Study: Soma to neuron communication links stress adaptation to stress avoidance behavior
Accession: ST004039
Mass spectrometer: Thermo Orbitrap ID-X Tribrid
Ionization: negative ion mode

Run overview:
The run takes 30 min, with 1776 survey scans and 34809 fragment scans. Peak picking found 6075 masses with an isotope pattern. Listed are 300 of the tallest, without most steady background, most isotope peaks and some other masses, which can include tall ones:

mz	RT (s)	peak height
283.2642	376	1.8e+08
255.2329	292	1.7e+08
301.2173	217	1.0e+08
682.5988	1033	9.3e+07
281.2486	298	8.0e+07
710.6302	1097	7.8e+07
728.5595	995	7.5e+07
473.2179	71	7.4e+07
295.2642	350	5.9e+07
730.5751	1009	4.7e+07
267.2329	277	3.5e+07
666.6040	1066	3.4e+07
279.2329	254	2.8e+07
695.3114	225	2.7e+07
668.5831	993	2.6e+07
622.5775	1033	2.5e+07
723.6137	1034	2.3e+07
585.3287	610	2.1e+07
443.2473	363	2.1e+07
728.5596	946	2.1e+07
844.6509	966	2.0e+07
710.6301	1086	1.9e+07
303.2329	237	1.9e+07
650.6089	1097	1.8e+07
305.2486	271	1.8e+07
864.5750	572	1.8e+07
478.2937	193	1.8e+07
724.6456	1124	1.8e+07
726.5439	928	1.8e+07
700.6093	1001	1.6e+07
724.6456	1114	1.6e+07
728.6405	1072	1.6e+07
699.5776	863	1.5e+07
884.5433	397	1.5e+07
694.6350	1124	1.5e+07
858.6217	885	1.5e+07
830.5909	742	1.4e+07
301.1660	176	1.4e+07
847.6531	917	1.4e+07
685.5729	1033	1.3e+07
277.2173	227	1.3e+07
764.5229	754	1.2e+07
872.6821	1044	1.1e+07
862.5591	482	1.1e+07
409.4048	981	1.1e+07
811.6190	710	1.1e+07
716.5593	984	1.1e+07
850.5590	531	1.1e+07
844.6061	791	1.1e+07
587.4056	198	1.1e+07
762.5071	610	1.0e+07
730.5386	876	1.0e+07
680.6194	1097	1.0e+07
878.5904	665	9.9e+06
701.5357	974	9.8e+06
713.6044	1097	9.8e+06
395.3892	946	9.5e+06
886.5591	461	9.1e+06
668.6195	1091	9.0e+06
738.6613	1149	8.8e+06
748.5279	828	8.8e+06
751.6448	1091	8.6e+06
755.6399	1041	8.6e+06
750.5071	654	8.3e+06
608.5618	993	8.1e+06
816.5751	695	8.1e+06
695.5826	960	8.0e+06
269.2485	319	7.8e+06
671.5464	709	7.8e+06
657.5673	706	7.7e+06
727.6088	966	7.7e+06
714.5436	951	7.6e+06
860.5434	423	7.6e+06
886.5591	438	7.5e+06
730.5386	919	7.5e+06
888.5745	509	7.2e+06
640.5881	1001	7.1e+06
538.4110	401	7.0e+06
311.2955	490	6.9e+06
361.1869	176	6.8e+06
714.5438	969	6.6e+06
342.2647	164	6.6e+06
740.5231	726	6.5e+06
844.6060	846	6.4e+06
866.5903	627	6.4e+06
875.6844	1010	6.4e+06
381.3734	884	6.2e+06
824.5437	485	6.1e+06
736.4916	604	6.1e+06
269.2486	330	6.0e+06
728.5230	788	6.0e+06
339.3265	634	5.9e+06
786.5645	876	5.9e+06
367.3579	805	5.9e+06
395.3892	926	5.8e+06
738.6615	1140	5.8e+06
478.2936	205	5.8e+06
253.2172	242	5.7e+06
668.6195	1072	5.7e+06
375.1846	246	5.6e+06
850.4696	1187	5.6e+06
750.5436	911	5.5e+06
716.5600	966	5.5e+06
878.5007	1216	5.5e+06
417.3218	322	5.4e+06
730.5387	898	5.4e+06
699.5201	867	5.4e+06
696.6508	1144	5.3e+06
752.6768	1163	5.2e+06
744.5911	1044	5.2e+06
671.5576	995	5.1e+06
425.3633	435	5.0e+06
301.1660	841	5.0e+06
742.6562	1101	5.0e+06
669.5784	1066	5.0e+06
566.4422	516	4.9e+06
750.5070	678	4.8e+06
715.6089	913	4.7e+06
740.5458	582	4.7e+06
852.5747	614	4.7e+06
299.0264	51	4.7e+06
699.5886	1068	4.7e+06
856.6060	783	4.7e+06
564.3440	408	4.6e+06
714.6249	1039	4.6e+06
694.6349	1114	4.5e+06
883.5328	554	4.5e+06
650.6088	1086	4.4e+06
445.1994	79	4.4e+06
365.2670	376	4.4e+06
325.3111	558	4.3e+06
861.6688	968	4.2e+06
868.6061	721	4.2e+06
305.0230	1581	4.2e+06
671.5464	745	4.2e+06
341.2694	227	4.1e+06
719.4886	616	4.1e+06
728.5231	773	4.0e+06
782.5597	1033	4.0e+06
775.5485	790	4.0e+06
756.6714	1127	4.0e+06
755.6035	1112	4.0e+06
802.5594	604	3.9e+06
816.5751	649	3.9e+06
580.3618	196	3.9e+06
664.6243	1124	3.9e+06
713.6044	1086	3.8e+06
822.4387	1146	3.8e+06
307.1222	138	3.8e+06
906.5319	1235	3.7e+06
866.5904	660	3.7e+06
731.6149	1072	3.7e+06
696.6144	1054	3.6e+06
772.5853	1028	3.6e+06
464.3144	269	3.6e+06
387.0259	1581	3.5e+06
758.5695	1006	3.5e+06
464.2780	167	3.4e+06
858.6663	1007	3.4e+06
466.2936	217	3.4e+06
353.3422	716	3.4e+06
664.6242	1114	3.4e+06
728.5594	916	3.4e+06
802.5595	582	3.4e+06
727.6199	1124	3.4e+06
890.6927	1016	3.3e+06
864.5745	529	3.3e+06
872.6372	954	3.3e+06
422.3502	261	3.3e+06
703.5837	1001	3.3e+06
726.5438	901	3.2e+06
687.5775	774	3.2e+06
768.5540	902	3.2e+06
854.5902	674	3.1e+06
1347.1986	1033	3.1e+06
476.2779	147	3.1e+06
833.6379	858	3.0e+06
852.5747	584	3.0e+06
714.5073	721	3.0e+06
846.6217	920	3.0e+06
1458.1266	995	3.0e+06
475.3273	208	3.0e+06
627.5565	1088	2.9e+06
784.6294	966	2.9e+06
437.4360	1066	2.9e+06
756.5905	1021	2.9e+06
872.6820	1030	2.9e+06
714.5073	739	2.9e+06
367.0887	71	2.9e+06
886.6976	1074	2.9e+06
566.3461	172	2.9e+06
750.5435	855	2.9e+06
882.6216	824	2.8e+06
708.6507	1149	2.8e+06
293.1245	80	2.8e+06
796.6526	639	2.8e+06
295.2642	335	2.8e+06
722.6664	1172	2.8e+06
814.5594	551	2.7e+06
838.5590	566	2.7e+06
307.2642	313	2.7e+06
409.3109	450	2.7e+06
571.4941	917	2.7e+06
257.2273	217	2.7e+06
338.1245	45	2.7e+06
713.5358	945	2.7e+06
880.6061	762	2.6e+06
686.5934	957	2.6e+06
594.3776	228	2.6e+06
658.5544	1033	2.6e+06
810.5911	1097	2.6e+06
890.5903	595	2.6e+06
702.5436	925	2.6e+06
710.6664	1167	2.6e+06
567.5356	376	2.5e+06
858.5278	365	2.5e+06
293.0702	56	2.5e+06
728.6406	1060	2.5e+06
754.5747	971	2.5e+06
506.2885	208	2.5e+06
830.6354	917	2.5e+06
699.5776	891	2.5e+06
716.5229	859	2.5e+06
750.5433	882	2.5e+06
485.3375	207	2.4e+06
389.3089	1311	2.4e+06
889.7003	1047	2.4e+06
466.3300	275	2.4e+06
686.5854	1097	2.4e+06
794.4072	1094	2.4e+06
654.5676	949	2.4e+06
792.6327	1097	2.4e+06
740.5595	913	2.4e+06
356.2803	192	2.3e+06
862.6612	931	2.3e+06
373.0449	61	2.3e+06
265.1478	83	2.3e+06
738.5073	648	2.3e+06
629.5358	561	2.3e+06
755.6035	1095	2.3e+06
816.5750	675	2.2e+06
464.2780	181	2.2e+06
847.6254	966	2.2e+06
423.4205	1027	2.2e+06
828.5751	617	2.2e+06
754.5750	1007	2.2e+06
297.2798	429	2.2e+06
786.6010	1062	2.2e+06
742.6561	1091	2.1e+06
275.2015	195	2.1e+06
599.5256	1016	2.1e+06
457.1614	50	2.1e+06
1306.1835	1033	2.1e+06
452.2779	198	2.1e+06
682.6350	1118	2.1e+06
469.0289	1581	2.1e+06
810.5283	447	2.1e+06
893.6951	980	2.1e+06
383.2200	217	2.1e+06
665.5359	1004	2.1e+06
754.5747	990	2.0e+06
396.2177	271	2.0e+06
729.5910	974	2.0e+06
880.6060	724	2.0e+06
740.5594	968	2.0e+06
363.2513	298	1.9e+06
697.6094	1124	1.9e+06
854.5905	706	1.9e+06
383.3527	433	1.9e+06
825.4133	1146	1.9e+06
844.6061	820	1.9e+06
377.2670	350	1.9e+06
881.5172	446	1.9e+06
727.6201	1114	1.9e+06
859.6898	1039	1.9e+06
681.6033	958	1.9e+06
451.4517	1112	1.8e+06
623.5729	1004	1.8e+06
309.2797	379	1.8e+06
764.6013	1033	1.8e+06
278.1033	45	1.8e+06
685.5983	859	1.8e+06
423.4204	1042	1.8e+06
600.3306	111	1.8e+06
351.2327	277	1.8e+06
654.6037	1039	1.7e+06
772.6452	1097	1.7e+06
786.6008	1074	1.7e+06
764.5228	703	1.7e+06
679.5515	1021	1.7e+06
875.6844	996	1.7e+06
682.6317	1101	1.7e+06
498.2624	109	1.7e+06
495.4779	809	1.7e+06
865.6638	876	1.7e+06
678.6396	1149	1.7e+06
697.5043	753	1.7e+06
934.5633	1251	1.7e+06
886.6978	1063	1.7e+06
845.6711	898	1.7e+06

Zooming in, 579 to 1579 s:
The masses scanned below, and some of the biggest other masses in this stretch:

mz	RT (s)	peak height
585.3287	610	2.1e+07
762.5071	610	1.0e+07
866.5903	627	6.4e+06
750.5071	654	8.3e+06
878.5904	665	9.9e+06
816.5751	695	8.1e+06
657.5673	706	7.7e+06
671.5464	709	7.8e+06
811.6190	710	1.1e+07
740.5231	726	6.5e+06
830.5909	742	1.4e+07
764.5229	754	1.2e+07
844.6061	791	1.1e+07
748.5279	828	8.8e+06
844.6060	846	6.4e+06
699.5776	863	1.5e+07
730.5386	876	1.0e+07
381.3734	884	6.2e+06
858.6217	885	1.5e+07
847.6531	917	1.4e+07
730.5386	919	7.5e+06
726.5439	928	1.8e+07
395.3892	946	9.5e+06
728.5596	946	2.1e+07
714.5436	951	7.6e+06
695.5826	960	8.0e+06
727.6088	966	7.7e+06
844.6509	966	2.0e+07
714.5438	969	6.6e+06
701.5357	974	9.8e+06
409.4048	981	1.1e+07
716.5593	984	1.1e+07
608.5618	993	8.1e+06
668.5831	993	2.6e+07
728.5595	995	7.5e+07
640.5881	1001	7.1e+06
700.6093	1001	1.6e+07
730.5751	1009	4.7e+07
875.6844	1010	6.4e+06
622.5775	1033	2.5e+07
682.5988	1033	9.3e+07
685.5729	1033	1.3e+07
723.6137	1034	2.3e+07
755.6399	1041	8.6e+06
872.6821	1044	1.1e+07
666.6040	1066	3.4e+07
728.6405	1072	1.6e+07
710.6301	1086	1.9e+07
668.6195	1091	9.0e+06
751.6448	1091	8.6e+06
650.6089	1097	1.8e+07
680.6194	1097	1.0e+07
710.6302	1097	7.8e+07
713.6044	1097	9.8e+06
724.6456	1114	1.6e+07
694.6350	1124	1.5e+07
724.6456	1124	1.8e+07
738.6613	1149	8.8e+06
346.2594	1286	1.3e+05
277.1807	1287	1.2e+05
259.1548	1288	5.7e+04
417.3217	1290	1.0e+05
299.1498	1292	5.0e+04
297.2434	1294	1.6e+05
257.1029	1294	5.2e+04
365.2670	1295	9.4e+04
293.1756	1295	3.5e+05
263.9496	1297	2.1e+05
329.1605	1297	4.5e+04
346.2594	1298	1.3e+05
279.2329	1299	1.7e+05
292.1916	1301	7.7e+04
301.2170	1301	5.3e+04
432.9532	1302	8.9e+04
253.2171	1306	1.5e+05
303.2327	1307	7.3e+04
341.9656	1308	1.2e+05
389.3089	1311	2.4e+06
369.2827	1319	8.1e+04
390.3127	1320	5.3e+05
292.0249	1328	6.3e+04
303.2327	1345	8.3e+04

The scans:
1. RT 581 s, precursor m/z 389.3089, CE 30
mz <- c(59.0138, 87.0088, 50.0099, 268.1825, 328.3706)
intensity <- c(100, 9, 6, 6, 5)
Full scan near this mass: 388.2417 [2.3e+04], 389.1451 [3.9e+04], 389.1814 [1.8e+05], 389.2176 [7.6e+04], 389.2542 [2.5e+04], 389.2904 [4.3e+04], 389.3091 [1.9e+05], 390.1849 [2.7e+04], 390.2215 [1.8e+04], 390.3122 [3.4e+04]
Tentative formulas, best first: C22H45O3S-, score 0.21. The spectrum may be mixed.

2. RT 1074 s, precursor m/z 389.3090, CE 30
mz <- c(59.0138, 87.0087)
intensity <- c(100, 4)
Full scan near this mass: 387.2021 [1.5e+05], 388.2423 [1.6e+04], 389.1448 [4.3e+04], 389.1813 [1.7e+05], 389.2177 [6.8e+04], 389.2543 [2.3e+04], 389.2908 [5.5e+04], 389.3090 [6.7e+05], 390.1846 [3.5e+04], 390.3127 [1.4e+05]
Tentative formulas, best first: C22H45O3S-, score 0.76. If right, neutral C22H46O3S, [M-H]-.

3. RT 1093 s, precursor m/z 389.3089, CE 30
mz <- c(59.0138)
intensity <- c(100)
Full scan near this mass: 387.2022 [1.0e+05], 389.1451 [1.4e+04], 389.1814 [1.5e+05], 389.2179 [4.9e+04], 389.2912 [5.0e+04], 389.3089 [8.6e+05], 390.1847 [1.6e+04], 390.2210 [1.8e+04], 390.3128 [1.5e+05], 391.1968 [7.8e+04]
Ion formula probably C22H45O3S-. This scan alone may not settle the call.

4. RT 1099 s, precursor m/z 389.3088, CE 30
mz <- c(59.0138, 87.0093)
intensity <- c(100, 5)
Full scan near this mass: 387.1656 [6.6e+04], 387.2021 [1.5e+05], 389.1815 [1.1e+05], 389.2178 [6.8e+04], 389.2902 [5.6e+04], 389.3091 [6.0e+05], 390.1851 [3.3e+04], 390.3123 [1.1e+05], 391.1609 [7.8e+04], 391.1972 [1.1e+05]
Ion formula probably C22H45O3S-. This scan alone may not settle the call.

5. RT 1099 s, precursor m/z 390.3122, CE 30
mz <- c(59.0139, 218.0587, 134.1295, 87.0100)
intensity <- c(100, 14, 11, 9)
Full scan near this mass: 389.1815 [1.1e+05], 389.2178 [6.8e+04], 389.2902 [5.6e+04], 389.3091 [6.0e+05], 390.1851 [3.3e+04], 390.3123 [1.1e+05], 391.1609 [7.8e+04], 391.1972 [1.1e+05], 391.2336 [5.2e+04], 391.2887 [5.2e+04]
Ion formula probably C22H45O3S-. The selected precursor is its M+1 isotope peak.

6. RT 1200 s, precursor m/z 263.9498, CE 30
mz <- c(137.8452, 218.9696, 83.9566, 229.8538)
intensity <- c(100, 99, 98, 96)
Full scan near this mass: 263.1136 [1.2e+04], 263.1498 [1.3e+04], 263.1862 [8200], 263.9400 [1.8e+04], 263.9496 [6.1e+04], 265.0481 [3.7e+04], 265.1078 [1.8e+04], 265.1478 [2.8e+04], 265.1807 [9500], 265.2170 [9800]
Likely inorganic or metal-containing ion.

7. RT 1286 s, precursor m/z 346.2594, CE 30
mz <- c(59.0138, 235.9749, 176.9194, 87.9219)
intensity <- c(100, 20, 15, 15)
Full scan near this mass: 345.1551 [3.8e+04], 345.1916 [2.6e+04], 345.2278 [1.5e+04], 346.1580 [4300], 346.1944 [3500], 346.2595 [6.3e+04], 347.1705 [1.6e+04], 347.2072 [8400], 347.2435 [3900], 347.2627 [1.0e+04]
Ion formula C18H36NO5-; adduct and structure open.
Chance of each structure for C16H33NO3 [M+CH3COO]-:
- Lauryl diethanolamide, CCCCCCCCCCCC(=O)N(CCO)CCO (20%)
- something else (80%)

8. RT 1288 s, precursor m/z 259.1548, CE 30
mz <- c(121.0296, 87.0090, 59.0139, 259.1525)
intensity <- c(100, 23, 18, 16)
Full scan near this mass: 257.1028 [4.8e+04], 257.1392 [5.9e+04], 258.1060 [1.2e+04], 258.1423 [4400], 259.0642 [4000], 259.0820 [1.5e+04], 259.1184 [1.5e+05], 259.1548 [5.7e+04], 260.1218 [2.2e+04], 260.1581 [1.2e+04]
Assigned ions: 121.0296 C7H5O2-, 87.0090 C3H3O3-, 59.0139 C2H3O2-. Ion formula C13H23O5-; adduct and structure open.

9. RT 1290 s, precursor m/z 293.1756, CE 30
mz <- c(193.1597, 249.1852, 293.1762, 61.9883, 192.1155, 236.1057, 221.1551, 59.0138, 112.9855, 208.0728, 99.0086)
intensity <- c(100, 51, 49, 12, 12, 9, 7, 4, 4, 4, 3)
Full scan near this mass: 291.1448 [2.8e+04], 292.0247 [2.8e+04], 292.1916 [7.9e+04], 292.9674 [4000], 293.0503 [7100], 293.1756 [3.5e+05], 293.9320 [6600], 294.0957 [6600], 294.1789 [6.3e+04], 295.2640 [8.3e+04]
Fragments: 249.1852 C16H25O2-, 221.1551 C14H21O2-, 193.1597 C13H21O-. Ion formula C17H25O4-; adduct and structure open.

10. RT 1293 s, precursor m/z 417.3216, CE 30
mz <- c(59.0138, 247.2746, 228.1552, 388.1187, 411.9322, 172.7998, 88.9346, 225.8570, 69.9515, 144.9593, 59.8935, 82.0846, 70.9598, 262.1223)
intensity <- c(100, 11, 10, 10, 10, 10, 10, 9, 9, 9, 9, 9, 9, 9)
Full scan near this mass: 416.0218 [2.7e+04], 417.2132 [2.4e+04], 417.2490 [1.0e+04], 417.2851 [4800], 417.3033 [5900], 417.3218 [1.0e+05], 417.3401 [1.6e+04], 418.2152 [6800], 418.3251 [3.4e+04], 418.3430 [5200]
Ion formula probably C23H45O6-.

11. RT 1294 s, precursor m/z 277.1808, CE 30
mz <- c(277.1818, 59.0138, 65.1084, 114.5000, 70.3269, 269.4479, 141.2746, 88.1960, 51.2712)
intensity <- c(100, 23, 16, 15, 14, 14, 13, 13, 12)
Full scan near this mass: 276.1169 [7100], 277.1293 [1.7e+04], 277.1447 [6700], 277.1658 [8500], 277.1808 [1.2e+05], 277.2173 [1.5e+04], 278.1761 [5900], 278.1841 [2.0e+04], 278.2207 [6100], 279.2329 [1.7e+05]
Ion formula C17H25O3-; adduct and structure open. This scan alone may not settle the call.

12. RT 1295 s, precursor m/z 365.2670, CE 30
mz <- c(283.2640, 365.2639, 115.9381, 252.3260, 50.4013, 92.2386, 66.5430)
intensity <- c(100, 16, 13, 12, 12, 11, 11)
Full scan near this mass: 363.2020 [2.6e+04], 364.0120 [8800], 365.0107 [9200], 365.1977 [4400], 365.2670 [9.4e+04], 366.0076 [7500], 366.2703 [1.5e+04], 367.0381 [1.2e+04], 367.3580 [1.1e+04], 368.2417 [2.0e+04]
Ion formula probably C20H38NaO4-. This ion alone may not settle the call.

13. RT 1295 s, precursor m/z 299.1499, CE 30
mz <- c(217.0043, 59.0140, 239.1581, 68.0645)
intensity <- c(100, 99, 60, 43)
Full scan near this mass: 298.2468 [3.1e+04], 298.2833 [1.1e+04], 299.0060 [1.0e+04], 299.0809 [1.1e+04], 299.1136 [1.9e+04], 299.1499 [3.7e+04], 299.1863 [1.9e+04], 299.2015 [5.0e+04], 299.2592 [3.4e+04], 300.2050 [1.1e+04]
Ion formula probably C15H23O6-. This scan alone may not settle the call. The spectrum may be mixed.

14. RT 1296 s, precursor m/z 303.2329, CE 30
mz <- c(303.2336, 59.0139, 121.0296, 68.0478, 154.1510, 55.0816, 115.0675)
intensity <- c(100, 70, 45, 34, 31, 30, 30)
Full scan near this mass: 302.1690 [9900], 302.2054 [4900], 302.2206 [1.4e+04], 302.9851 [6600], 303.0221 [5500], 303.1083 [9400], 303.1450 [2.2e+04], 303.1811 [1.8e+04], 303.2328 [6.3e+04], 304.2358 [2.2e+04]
Ion formula C20H31O2-; adduct and structure open. This scan alone may not settle the call.

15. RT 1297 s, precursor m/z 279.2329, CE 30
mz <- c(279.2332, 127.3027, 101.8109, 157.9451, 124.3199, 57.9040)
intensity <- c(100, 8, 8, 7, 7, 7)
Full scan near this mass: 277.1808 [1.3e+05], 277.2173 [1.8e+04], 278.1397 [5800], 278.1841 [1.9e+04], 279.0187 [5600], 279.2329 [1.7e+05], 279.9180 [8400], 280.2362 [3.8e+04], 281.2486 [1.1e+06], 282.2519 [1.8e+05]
Ion formula C18H31O2-; adduct and structure open. This scan alone may not settle the call.

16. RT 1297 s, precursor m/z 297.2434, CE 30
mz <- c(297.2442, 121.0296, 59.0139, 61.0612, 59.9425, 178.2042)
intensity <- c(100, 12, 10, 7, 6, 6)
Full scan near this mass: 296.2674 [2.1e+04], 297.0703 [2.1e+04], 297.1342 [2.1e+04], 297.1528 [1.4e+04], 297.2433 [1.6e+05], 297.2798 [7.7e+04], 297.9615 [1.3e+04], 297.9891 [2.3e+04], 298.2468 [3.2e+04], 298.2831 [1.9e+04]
Ion formula C18H33O3-; adduct and structure open. The spectrum may be mixed.

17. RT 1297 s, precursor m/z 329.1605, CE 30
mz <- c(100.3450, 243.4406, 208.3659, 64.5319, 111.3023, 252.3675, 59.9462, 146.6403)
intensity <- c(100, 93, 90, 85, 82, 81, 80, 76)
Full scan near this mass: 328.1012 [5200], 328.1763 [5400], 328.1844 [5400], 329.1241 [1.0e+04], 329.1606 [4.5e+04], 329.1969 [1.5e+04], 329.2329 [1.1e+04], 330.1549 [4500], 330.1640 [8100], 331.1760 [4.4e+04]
Ion formula probably C16H25O7-. This scan alone may not settle the call. Much of the strong signal is not assigned to this ion.

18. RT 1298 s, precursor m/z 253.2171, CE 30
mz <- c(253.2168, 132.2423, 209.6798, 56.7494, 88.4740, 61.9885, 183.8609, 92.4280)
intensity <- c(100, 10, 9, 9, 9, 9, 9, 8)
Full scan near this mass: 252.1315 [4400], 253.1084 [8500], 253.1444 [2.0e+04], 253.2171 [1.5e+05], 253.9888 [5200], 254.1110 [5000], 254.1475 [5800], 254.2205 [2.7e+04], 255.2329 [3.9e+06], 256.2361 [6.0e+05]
Ion formula probably C16H29O2-. This scan alone may not settle the call.

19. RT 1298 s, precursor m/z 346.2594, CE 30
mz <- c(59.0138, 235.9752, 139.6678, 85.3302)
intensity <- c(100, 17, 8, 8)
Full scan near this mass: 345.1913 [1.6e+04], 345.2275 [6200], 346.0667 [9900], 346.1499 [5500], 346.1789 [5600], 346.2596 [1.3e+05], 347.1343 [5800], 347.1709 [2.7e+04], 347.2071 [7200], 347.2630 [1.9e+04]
Ion formula probably C18H36NO5-.

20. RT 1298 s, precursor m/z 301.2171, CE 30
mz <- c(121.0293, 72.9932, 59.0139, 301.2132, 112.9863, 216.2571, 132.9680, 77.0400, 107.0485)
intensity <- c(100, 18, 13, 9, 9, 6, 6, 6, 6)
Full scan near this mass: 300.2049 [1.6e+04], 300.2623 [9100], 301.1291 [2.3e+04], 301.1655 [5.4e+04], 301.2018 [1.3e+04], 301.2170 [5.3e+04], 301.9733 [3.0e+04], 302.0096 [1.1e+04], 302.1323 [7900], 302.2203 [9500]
Fragment formulas: 121.0293 C7H5O2-, 77.0400 C6H5-, 59.0139 C2H3O2-. C20H29O2-; most likely C20H30O2 as [M-H]-. No structure assigned.

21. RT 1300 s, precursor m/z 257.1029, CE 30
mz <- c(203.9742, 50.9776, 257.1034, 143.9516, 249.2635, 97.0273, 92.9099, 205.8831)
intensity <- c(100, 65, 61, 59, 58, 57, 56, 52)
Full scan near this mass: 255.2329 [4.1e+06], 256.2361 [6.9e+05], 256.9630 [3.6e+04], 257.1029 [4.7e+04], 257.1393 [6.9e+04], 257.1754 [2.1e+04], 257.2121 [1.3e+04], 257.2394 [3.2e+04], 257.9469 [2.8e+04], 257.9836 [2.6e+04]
Ion formula C12H17O6-; adduct and structure open. This scan alone may not settle the call. The spectrum may be mixed.

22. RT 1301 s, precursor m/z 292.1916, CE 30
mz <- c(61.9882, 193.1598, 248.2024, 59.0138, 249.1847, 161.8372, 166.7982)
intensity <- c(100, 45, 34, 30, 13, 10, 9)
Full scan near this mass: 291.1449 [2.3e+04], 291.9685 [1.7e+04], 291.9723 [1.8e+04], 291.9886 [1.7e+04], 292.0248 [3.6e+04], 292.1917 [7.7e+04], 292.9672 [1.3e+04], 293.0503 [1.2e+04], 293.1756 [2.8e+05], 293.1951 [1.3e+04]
Ion formula probably C17H26NO3-. This ion alone may not settle the call. The spectrum may be mixed.

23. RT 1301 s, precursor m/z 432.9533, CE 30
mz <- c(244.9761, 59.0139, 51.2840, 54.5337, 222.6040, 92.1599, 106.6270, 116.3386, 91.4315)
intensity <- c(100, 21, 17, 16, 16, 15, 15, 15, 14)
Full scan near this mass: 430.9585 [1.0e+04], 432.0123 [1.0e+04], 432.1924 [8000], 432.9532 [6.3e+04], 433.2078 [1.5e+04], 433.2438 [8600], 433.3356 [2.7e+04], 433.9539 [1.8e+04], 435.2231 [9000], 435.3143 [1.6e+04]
Likely inorganic or metal-containing ion. This scan alone may not settle the call.

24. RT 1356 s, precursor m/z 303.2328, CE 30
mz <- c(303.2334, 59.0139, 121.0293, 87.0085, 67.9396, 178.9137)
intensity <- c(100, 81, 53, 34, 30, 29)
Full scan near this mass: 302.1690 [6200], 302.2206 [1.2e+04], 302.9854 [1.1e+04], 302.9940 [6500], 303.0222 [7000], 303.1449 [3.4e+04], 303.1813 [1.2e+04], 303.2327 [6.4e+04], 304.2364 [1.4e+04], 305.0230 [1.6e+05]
Assigned product ions: 121.0293 C7H5O2-, 59.0139 C2H3O2-. Ion formula C20H31O2-; adduct and structure open.

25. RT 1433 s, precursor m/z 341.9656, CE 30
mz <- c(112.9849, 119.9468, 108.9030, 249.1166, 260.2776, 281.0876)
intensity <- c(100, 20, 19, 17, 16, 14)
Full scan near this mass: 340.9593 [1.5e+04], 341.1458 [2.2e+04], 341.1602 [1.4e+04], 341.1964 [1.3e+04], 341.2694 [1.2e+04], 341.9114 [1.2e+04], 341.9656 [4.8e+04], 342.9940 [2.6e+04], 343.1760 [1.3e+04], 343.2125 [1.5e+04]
Likely inorganic or metal-containing ion. The spectrum may be mixed.

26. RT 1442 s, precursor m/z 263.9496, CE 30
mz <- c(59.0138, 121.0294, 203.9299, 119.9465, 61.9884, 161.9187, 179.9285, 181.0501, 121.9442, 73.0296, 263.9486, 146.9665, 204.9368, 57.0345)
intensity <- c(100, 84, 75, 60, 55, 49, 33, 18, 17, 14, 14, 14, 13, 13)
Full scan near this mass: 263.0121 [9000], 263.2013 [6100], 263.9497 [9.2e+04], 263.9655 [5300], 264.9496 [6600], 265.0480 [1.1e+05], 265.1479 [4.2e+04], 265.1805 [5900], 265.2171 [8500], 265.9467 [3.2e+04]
Precursor loses C2H4O2 to 203.9299.

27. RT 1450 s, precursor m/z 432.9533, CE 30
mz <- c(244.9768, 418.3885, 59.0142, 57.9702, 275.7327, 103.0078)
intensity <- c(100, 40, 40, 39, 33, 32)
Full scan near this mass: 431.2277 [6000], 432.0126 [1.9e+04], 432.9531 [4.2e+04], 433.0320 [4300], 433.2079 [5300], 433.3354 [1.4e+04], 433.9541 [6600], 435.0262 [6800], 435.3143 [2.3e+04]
Likely inorganic or metal-containing ion. This scan alone may not settle the call.

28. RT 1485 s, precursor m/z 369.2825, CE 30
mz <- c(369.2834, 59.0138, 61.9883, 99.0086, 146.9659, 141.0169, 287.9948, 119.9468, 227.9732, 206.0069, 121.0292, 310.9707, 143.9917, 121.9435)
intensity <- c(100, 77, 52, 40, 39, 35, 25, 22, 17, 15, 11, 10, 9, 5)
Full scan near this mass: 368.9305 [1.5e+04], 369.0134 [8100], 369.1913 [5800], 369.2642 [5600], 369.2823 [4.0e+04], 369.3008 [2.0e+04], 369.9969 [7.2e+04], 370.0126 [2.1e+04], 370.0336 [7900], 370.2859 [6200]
Unassigned. The spectrum may be mixed.

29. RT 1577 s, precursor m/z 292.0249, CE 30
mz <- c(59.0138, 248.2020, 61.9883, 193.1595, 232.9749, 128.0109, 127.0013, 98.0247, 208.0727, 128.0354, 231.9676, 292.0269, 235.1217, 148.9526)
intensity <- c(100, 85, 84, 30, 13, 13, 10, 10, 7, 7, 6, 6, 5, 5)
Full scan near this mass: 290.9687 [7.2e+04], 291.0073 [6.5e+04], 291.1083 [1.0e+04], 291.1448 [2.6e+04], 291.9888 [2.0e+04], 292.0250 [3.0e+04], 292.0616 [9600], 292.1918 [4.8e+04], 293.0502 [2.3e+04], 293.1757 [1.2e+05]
Unassigned. The spectrum may be mixed.

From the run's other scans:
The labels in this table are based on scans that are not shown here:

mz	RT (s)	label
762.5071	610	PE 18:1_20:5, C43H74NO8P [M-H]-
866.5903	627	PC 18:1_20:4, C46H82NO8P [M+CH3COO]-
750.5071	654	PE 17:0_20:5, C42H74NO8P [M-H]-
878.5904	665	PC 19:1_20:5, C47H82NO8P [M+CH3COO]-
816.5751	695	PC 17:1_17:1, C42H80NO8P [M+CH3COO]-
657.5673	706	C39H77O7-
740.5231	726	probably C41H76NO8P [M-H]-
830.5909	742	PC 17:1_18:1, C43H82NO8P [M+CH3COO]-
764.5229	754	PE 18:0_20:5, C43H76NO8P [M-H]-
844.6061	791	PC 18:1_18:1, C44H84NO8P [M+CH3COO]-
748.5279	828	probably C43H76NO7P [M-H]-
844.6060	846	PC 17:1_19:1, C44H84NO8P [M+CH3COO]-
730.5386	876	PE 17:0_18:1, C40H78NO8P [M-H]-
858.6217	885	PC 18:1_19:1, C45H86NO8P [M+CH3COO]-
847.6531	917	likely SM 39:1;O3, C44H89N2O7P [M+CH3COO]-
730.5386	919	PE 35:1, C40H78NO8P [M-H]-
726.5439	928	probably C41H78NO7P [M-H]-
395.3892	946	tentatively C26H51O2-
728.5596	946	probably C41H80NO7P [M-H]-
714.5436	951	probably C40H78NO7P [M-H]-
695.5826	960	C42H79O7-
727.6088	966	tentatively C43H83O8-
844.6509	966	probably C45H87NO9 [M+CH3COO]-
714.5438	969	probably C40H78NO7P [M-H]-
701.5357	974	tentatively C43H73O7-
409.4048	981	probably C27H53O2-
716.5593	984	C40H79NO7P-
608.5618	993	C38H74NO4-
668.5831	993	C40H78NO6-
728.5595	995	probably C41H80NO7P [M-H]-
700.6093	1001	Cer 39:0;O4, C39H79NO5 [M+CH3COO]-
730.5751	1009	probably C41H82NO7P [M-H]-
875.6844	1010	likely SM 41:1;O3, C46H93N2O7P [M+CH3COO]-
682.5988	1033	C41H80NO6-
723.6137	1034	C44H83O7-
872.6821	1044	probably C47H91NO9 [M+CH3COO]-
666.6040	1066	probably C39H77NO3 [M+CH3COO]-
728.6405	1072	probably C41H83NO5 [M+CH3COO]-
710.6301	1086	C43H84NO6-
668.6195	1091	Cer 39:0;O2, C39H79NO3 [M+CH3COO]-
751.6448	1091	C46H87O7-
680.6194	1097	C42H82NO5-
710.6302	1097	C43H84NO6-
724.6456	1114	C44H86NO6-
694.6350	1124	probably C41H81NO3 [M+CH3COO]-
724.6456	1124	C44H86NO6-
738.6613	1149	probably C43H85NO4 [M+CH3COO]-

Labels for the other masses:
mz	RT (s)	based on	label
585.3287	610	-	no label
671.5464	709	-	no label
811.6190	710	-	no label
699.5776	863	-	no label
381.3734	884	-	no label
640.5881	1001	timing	probably [M-H]- of the molecule that gives 700.6093 (Cer 39:0;O4)
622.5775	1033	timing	probably [M-H]- of the molecule that gives 682.5988 (C39H77NO4)
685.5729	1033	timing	probably [M+NO3]- of the molecule that gives 682.5988 (C39H77NO4)
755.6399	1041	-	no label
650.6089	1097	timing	probably [M-H]- of the molecule that gives 710.6302 (C41H81NO4)
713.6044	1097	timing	probably [M+NO3]- of the molecule that gives 710.6302 (C41H81NO4)
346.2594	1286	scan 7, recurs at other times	C18H36NO5- (perhaps background, or a peak's tail)
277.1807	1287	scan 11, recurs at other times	probably C17H25O3- (perhaps background, or a peak's tail)
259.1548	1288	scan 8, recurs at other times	C13H23O5- (perhaps background, or a peak's tail)
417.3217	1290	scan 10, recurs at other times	tentatively C23H45O6- (perhaps background, or a peak's tail)
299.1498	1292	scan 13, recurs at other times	tentatively C15H23O6- (the spectrum may be mixed) (perhaps background, or a peak's tail)
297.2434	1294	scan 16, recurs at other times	probably C18H33O3- (the spectrum may be mixed) (perhaps background, or a peak's tail)
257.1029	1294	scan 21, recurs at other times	probably C12H17O6- (the spectrum may be mixed) (perhaps background, or a peak's tail)
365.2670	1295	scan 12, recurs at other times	tentatively C20H38NaO4- (perhaps background, or a peak's tail)
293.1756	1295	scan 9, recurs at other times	C17H25O4- (perhaps background, or a peak's tail)
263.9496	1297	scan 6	probably an inorganic or metal-containing ion
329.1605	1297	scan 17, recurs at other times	tentatively C16H25O7- (the spectrum may be mixed) (perhaps background, or a peak's tail)
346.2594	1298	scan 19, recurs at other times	tentatively C18H36NO5- (perhaps background, or a peak's tail)
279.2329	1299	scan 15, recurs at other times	probably C18H31O2- (perhaps background, or a peak's tail)
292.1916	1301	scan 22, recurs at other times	tentatively C17H26NO3- (the spectrum may be mixed) (perhaps background, or a peak's tail)
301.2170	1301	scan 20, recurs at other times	probably C20H30O2 [M-H]- (perhaps background, or a peak's tail)
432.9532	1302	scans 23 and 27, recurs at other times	probably an inorganic or metal-containing ion (perhaps background, or a peak's tail)
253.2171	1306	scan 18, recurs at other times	tentatively C16H29O2- (perhaps background, or a peak's tail)
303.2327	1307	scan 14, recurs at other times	probably C20H31O2- (perhaps background, or a peak's tail)
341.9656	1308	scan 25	probably an inorganic or metal-containing ion
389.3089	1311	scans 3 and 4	tentatively C22H45O3S-
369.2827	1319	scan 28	no label
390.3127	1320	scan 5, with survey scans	probably an isotope peak of 389.3089
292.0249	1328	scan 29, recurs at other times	no label (perhaps background, or a peak's tail)
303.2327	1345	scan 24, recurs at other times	C20H31O2- (perhaps background, or a peak's tail)

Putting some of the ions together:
- At 1001 s, 2 masses probably come from one molecule, Cer 39:0;O4 (C39H79NO5): 700.6093 [M+CH3COO]- and 640.5881 [M-H]-.
- At 1033 s, 3 masses probably come from one molecule, C39H77NO4: 682.5988 [M+CH3COO]-, 622.5775 [M-H]- and 685.5729 [M+NO3]-.
- At 1097 s, 3 masses probably come from one molecule, C41H81NO4: 710.6302 [M+CH3COO]-, 650.6089 [M-H]- and 713.6044 [M+NO3]-.